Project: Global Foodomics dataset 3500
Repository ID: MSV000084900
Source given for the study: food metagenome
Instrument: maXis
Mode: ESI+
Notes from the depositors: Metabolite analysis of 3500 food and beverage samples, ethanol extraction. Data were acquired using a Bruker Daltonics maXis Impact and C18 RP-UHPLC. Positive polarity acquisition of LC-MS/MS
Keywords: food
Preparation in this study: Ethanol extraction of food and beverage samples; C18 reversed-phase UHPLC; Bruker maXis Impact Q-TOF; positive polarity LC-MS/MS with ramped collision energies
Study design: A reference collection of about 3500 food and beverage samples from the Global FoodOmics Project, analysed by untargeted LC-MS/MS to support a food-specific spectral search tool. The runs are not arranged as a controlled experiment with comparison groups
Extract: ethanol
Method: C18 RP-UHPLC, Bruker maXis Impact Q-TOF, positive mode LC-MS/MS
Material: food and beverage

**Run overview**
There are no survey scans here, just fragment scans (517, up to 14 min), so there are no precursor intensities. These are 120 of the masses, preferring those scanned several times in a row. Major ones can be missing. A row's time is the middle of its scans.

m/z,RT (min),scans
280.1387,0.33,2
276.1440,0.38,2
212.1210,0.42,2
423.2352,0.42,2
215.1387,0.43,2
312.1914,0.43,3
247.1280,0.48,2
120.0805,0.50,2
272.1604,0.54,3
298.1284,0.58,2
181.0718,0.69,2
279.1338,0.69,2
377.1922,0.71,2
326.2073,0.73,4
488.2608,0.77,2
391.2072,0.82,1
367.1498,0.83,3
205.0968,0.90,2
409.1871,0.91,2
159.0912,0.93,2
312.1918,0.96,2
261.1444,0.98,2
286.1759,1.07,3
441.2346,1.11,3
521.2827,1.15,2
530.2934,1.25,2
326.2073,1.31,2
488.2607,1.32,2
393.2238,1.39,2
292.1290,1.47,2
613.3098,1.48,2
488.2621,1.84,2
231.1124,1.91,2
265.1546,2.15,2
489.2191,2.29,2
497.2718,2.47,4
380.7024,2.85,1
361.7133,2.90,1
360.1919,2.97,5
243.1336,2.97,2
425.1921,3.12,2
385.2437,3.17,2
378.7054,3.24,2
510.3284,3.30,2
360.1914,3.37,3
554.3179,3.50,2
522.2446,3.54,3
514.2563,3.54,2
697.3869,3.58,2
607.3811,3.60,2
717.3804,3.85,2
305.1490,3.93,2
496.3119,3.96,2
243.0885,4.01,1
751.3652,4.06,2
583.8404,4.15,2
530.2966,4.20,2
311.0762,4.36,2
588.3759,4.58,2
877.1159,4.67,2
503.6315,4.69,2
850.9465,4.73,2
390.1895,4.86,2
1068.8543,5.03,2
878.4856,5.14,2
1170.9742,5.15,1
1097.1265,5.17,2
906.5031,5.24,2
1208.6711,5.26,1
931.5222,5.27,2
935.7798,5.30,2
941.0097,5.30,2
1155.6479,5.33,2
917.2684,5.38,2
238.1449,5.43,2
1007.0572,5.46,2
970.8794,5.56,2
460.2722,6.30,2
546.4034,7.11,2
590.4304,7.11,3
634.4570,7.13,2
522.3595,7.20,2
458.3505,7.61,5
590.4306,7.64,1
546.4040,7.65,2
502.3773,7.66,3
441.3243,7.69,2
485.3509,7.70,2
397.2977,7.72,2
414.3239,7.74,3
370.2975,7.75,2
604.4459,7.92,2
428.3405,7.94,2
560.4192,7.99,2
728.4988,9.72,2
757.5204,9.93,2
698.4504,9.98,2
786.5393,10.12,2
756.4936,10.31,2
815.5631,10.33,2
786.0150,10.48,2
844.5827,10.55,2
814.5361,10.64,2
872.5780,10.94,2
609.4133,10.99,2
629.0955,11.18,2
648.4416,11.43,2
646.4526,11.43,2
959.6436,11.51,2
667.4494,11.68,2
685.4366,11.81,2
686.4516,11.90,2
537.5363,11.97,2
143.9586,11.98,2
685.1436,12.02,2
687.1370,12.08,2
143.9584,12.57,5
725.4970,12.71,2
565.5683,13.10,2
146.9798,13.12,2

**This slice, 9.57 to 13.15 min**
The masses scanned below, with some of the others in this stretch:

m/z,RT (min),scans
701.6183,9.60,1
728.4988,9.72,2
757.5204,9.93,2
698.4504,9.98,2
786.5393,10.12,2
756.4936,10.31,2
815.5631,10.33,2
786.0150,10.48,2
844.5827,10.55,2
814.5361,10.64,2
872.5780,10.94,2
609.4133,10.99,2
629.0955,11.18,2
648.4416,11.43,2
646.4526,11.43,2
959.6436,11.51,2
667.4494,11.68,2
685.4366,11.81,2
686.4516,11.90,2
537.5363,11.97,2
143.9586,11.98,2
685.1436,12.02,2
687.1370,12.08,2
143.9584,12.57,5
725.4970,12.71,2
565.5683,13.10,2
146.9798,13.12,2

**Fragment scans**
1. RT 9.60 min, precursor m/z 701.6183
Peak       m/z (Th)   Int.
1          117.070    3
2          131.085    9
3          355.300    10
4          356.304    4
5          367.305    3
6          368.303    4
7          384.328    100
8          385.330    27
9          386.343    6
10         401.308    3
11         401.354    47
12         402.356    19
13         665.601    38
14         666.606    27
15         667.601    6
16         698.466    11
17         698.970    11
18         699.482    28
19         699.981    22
Ion formula probably C44H81N2O4+. Confidence 0.67. Likely class: Fatty Acyls.
Fragment ions:
665.601: C44H77N2O2+
401.354: C26H45N2O+
386.343: C26H44NO+
384.328: C26H42NO+
355.300: C25H39O+
131.085: C10H11+
Possible structures for C44H80N2O4 [M+H]+ (probability):
CCCCCCC(O)CCCCCCCCCCC(=O)NCc1cccc(CNC(=O)CCCCCCCCCCC(O)CCCCCC)c1, p=0.28
CCCCCCC(O)CCCCCCCCCCC(=O)NCc1ccc(CNC(=O)CCCCCCCCCCC(O)CCCCCC)cc1, p=0.17
CCCCCCCC(O)CCCCCCCCCC(=O)NCc1cccc(CNC(=O)CCCCCCCCCC(O)CCCCCCC)c1, p=0.03
not listed, p=0.52

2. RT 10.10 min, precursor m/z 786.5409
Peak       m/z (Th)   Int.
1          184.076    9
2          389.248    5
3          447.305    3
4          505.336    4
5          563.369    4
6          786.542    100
Ion formula probably C46H77NO7P+. This scan alone may not settle the call. Confidence 0.70.
Fragment ions:
786.542: precursor
184.076: C12H10NO+

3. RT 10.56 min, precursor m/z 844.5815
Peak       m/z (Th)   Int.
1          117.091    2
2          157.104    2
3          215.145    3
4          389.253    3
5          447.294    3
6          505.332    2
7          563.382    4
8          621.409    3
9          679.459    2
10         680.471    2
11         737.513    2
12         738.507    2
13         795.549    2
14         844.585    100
Ion formula probably C47H84NNaO8P+. This ion alone may not settle the call.

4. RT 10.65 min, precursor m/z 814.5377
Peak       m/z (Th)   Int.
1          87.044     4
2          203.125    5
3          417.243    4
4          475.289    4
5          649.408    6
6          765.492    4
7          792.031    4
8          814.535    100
Composition C47H77NO8P+; not identified further. This scan alone may not settle the call.

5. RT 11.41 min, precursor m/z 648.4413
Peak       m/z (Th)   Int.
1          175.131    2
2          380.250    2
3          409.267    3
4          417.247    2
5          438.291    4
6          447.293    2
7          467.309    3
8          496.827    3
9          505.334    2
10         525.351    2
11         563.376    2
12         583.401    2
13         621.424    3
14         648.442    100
Ion formula probably C39H63NNaO3S+. This scan alone may not settle the call. Confidence 0.70.
Fragment ions:
648.442: precursor
525.351: C37H49S+
417.247: C25H37O3S+
175.131: C9H19O3+

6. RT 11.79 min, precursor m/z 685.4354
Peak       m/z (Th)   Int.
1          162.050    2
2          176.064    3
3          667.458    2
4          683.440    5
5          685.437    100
Ion formula probably C42H63NaO4P+. This ion alone may not settle the call.

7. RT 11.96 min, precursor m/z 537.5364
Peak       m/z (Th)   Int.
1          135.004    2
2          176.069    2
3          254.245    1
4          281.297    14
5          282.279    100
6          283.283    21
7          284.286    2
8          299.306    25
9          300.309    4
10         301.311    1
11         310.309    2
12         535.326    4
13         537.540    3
[M+H]+ of C34H68N2O2; a weak lead is N-[2-(hexadecanoylamino)ethyl]hexadecanamide, CCCCCCCCCCCCCCCC(=O)NCCNC(=O)CCCCCCCCCCCCCCC or something close to it. Confidence 0.68.
Fragment ions:
537.540: precursor
299.306: C18H39N2O+
282.279: C18H36NO+
281.297: C18H37N2+

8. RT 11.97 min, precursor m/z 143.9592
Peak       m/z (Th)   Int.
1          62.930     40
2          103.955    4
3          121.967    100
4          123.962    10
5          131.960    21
Reads as inorganic or metal-containing ion. Confidence 0.80.

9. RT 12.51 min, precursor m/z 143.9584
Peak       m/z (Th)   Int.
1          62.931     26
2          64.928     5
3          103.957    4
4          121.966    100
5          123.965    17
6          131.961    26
Reads as inorganic or metal-containing ion. Confidence 0.80.

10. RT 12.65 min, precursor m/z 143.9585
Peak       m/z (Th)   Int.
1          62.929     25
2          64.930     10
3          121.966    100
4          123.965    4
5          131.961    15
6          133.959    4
Reads as inorganic or metal-containing ion. Confidence 0.80.

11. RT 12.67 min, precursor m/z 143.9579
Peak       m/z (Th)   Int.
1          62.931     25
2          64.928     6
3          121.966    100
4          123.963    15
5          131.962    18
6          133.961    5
Reads as inorganic or metal-containing ion. Confidence 0.80.

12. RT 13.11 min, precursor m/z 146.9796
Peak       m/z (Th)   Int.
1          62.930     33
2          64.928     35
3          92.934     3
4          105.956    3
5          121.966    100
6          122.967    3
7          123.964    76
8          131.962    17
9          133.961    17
Reads as inorganic or metal-containing ion. Confidence 0.80.

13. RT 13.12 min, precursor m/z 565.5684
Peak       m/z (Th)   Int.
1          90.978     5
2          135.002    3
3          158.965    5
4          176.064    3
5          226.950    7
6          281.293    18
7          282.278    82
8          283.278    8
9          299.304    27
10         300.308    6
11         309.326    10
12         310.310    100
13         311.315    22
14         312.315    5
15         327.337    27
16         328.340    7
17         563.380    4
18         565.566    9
[M+H]+ of C36H72N2O2; a weak lead is N-[2-(hexadecanoylamino)ethyl]octadecanamide, CCCCCCCCCCCCCCCCCC(=O)NCCNC(=O)CCCCCCCCCCCCCCC or something close to it. Confidence 0.55.
Fragment ions:
565.566: precursor
327.337: C20H43N2O+
310.310: C20H40NO+
309.326: C20H41N2+
299.304: C18H39N2O+
282.278: C18H36NO+
281.293: C18H37N2+

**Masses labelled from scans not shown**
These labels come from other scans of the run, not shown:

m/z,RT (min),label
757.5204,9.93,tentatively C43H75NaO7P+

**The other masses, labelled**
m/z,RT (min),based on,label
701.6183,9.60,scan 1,tentatively C44H81N2O4+
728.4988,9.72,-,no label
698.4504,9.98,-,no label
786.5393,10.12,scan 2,tentatively C46H77NO7P+
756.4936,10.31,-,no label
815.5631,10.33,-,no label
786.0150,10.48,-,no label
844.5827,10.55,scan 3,tentatively C47H84NNaO8P+
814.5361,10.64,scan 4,probably C47H77NO8P+
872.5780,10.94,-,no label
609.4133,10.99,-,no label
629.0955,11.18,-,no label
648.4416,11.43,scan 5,tentatively C39H63NNaO3S+
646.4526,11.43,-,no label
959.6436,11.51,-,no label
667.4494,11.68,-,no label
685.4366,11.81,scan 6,tentatively C42H63NaO4P+
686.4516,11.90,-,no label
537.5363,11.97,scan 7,"tentatively N-[2-(hexadecanoylamino)ethyl]hexadecanamide or an isomer, C34H68N2O2 [M+H]+, usually a lab contaminant"
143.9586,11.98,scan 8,probably an inorganic or metal-containing ion
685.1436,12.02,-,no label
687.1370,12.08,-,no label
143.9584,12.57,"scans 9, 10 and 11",probably an inorganic or metal-containing ion
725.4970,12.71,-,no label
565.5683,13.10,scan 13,"tentatively N-[2-(hexadecanoylamino)ethyl]octadecanamide or an isomer, C36H72N2O2 [M+H]+, usually a lab contaminant"
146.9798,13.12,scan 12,probably an inorganic or metal-containing ion